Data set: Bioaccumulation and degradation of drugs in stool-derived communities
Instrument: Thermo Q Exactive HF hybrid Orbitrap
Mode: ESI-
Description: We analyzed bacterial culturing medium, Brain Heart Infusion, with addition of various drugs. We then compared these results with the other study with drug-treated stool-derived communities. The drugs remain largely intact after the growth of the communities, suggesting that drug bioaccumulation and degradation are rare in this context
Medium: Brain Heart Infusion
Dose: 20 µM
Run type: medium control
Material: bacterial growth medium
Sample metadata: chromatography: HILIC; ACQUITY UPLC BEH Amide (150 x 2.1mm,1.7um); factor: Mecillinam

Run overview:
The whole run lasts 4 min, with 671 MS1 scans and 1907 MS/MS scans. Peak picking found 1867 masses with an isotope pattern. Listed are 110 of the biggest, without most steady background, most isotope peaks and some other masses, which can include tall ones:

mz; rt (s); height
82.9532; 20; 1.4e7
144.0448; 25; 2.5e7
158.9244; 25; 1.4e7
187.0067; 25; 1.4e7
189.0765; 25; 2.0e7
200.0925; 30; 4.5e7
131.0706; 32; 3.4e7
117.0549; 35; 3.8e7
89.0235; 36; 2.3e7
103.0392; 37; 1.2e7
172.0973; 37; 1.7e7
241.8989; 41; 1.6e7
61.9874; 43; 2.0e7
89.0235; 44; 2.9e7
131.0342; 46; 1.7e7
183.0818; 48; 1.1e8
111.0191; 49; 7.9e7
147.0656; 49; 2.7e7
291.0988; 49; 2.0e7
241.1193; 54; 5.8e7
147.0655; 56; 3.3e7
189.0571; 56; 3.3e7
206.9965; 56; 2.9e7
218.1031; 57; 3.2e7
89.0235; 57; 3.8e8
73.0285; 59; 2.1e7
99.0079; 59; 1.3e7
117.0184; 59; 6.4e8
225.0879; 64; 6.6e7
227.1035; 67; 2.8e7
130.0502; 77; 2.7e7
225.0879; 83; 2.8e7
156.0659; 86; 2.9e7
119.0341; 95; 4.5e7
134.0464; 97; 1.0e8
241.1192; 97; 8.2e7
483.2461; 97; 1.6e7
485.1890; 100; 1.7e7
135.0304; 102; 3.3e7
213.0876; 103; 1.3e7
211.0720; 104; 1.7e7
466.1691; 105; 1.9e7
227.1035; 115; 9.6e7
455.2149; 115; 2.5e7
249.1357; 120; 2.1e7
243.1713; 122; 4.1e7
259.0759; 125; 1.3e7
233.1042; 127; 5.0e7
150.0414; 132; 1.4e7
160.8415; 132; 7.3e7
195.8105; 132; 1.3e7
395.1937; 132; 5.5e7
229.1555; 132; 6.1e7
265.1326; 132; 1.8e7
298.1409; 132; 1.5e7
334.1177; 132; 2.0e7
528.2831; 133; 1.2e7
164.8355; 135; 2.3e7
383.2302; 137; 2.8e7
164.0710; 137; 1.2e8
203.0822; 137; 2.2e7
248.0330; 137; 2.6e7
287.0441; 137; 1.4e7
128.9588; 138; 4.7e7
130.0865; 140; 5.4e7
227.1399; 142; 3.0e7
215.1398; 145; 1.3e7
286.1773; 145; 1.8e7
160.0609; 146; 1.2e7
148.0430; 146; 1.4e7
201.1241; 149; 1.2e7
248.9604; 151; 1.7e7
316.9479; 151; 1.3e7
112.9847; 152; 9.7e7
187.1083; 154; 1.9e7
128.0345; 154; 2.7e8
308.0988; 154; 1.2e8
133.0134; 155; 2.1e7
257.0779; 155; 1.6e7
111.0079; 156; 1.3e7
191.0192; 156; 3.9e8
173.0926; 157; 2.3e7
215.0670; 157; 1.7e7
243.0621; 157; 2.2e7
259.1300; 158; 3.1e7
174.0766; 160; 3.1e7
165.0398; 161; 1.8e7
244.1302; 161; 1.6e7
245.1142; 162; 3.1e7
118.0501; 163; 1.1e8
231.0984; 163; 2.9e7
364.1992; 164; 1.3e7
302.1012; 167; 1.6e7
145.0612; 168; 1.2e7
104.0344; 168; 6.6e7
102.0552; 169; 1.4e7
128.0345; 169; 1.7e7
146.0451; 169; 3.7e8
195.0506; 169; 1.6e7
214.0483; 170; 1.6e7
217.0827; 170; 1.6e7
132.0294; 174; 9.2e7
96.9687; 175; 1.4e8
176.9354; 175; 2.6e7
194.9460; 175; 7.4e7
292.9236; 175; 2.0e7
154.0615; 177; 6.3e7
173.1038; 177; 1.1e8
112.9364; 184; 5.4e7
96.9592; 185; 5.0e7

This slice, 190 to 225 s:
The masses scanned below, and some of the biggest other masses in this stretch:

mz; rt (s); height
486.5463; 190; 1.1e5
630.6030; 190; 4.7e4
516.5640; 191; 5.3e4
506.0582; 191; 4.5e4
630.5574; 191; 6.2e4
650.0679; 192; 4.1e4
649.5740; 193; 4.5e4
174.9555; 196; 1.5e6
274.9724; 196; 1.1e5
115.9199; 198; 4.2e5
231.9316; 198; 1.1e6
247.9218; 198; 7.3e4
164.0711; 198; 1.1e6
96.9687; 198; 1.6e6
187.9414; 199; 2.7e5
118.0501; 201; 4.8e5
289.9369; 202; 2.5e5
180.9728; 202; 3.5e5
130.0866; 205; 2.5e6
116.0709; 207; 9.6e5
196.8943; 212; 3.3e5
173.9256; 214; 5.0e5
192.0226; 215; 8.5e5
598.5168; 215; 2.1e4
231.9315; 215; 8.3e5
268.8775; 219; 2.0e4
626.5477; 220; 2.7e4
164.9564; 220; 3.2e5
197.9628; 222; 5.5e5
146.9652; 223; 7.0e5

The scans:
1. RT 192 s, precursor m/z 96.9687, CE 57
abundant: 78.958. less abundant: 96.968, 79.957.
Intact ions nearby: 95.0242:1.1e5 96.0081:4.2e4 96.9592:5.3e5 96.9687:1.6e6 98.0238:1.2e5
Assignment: Ion formula probably CH2ClO3-. A better scan would help confirm this.
Assigned peaks:
- 78.958: CClO2- loss of H2O
- 96.968: CH2ClO3- precursor

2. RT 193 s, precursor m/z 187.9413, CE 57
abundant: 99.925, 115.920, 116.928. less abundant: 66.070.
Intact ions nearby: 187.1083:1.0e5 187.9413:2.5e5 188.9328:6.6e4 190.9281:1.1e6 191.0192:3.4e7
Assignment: Reads as inorganic or metal-containing ion.

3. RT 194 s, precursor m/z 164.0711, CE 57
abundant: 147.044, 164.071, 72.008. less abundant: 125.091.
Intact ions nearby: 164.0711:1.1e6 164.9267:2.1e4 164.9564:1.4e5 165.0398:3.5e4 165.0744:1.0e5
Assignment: Likely formula C9H11NO2 ([M-H]-, ion C9H10NO2-).
Assigned peaks:
- 72.008: C2H2NO2- loss of C7H8
- 147.044: C9H7O2- loss of NH3
- 164.071: C9H10NO2- precursor
Chance of each structure for C9H11NO2 [M-H]-:
- 30% Phenylalanine, NC(Cc1ccccc1)C(=O)O
- 70% not listed

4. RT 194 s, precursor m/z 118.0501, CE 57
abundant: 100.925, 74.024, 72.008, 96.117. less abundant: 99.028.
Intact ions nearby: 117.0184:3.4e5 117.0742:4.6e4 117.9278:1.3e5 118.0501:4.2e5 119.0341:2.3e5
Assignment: Likely formula C4H9NO3 ([M-H]-, ion C4H8NO3-).

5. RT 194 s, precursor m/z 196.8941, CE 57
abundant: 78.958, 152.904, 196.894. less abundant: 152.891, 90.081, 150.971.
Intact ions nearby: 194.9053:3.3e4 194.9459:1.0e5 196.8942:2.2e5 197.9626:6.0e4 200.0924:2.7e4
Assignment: Reads as inorganic or metal-containing ion. A better scan would help confirm this.

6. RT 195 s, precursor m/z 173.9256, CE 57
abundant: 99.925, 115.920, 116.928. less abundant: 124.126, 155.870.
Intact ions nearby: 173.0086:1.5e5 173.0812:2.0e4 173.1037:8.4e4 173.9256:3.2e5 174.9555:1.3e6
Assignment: Reads as metal adduct ion.

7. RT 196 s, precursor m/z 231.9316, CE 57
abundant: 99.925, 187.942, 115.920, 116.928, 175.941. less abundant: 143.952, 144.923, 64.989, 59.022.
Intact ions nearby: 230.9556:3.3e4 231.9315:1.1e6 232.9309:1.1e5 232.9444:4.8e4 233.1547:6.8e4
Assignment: Reads as inorganic or metal-containing ion.

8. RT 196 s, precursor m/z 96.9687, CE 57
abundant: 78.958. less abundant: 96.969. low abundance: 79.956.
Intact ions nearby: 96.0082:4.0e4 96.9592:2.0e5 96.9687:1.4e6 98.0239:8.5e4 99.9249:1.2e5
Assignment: Ion formula probably CH2ClO3-. A better scan would help confirm this.
Assigned peaks:
- 78.958: CClO2- loss of H2O
- 96.969: CH2ClO3- precursor

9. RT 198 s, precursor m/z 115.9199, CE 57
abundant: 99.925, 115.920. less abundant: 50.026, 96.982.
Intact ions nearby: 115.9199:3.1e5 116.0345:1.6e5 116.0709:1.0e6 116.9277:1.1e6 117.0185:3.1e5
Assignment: Reads as inorganic or metal-containing ion. A better scan would help confirm this. The spectrum may be mixed.

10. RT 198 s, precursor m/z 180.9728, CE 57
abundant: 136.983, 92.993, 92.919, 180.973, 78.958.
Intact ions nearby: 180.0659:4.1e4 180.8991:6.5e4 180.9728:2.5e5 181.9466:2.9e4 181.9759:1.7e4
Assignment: Reads as inorganic or metal-containing ion.

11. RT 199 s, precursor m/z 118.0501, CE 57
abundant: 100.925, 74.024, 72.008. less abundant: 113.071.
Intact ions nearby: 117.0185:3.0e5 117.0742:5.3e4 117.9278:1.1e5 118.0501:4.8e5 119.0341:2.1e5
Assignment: Ion formula C4H8NO3-; adduct and structure open.

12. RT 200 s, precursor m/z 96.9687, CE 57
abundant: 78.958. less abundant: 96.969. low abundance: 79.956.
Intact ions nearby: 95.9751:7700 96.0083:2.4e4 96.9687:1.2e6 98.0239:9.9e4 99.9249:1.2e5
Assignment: Ion formula probably CH2ClO3-. A better scan would help confirm this.
Assigned peaks:
- 78.958: CClO2- loss of H2O
- 96.969: CH2ClO3- precursor

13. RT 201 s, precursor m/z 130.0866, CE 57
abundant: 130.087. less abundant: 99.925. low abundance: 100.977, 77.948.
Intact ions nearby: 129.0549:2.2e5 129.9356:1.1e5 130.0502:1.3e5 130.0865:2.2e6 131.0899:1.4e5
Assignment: Ion formula probably C6H12NO2-.

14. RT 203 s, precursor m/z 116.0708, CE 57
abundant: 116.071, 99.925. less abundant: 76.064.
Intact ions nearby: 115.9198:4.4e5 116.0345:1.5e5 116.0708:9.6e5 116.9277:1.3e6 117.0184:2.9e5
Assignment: Ion formula C5H10NO2-; adduct and structure open. A better scan would help confirm this.

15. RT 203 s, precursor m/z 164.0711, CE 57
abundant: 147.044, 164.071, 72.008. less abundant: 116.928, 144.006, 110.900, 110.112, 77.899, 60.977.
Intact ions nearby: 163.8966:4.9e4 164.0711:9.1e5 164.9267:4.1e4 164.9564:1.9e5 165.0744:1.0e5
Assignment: Likely formula C9H11NO2 ([M-H]-, ion C9H10NO2-). A better scan would help confirm this.
Assigned peaks:
- 72.008: C2H2NO2- loss of C7H8
- 147.044: C9H7O2- loss of NH3
- 164.071: C9H10NO2- precursor
Chance of each structure for C9H11NO2 [M-H]-:
- 13% Phenylalanine, NC(Cc1ccccc1)C(=O)O
- 87% not listed

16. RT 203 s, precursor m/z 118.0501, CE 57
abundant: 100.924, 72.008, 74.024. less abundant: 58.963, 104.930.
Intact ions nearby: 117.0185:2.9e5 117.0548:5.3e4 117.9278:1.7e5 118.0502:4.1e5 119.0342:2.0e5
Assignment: Ion formula C4H8NO3-; adduct and structure open.

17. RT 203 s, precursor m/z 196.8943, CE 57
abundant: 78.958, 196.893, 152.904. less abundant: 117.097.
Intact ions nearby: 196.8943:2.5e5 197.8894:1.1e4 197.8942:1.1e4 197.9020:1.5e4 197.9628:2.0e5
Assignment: Reads as inorganic or metal-containing ion. A better scan would help confirm this.

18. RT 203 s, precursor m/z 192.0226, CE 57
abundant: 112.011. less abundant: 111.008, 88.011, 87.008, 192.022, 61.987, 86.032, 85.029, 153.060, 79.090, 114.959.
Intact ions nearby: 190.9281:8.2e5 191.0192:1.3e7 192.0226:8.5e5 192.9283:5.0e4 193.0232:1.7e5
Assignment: Ion formula C6H7O7-; adduct and structure open. What was isolated is the M+1 isotope of that ion.

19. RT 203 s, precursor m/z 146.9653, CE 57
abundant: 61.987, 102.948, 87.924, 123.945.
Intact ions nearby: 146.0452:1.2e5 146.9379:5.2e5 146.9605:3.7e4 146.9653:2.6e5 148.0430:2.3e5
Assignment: Reads as inorganic or metal-containing ion. The spectrum may be mixed.

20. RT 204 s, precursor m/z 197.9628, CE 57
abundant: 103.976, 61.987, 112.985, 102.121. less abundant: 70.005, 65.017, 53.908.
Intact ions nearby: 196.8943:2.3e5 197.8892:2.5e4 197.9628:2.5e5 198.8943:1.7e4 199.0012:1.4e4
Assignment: Probably not a sample metabolite as such: salt cluster ion, C2NO5F3Na-.

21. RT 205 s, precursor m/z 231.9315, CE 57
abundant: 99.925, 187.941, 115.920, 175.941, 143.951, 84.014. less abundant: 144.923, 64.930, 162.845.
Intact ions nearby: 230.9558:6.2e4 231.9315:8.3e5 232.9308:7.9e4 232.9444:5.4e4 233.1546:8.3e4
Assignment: Reads as inorganic or metal-containing ion.

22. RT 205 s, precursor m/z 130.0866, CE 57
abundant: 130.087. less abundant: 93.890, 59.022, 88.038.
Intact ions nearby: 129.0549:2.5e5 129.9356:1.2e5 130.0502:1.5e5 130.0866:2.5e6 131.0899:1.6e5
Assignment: Ion formula probably C6H12NO2-. A better scan would help confirm this.

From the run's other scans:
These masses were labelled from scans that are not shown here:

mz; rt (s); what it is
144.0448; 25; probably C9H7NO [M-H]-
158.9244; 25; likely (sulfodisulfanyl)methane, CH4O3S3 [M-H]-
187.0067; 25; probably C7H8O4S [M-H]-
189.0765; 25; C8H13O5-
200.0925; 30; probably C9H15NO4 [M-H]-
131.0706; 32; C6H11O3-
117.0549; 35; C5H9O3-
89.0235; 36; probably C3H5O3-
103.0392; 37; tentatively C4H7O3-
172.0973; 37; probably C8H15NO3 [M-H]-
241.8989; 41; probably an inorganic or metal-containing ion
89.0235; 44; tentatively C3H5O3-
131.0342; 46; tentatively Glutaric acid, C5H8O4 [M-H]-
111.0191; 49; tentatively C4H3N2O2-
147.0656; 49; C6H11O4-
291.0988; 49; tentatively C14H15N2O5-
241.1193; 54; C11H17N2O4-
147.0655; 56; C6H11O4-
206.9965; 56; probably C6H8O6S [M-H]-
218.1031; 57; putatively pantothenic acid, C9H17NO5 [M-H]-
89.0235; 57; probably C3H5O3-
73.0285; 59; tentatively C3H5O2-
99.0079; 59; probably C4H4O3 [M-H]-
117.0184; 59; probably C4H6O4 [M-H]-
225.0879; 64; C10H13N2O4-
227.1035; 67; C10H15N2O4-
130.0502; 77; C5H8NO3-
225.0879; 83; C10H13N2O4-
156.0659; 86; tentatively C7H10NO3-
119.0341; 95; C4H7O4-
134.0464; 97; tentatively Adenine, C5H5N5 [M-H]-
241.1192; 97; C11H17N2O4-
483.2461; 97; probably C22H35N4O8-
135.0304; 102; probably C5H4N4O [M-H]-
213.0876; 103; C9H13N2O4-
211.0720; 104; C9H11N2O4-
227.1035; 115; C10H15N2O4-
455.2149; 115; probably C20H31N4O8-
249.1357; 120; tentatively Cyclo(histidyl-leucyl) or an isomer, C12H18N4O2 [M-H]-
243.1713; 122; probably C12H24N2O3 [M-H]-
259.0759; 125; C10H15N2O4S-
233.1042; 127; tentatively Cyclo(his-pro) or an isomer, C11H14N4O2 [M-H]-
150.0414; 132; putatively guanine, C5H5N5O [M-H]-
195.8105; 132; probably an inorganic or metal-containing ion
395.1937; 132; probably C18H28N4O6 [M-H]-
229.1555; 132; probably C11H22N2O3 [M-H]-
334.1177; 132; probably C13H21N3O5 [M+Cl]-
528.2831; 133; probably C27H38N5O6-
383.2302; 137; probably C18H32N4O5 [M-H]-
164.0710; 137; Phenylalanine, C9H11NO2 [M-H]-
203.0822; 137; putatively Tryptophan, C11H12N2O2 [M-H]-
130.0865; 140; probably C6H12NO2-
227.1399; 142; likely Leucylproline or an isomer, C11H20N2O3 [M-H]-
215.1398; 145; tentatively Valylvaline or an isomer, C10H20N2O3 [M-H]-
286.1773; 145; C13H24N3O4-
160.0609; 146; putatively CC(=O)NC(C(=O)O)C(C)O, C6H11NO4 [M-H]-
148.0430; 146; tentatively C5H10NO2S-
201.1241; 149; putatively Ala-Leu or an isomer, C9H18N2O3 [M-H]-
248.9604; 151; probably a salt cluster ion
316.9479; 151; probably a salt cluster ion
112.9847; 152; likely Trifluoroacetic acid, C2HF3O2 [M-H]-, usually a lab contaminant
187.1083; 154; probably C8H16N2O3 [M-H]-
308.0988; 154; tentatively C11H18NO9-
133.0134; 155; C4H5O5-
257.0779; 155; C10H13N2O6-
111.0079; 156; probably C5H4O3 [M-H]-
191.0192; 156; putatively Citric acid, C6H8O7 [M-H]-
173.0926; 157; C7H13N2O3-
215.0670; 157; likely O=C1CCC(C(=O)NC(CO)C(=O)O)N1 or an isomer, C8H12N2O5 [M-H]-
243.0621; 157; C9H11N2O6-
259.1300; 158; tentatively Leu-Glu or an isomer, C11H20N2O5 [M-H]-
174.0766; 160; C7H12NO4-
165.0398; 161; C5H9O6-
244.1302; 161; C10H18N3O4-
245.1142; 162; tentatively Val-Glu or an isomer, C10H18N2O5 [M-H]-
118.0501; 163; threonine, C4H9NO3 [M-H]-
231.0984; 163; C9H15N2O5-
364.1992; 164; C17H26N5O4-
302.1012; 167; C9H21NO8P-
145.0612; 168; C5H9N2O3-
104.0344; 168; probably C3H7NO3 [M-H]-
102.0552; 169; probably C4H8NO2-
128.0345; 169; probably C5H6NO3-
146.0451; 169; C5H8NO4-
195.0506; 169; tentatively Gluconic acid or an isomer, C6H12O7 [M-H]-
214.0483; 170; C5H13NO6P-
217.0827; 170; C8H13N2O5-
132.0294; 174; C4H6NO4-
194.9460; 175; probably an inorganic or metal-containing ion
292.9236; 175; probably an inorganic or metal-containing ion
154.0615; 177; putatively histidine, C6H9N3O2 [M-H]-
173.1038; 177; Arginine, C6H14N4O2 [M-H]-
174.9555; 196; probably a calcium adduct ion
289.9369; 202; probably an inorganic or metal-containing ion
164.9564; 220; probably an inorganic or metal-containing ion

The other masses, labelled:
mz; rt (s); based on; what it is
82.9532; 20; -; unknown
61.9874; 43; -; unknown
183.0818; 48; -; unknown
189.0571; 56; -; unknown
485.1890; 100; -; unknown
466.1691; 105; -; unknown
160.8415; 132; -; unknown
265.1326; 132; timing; probably [M+Cl]- of the molecule that gives 229.1555 (C11H22N2O3)
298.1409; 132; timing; probably [M-H]- of the molecule that gives 334.1177 (C13H21N3O5)
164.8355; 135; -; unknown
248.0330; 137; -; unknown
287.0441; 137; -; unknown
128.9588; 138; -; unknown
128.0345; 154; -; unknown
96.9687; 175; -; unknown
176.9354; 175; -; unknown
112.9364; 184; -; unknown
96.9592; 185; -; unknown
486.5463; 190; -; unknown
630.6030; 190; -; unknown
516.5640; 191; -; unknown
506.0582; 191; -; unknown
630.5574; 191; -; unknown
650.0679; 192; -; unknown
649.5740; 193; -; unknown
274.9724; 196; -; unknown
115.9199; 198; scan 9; probably an inorganic or metal-containing ion
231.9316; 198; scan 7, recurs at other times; probably an inorganic or metal-containing ion (perhaps background, or a peak's tail)
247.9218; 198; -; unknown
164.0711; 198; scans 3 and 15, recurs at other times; probably C9H11NO2 [M-H]- (perhaps background, or a peak's tail)
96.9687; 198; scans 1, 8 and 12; tentatively CH2ClO3-
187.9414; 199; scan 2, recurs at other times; probably an inorganic or metal-containing ion (perhaps background, or a peak's tail)
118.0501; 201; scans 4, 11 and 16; probably C4H9NO3 [M-H]-
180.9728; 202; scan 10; probably an inorganic or metal-containing ion
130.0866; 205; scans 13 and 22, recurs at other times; tentatively C6H12NO2- (perhaps background, or a peak's tail)
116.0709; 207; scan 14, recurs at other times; probably C5H10NO2- (perhaps background, or a peak's tail)
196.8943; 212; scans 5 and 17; probably an inorganic or metal-containing ion
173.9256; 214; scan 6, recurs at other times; probably a metal adduct ion (perhaps background, or a peak's tail)
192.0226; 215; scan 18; perhaps an isotope peak of C6H7O7-
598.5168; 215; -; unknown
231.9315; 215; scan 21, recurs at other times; probably an inorganic or metal-containing ion (perhaps background, or a peak's tail)
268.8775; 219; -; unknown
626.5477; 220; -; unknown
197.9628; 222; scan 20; probably a salt cluster ion
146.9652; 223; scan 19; probably an inorganic or metal-containing ion

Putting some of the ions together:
- At 132 s, 2 masses probably come from one molecule, C11H22N2O3: 229.1555 [M-H]- and 265.1326 [M+Cl]-.
- At 132 s, 2 masses probably come from one molecule, C13H21N3O5: 334.1177 [M+Cl]- and 298.1409 [M-H]-.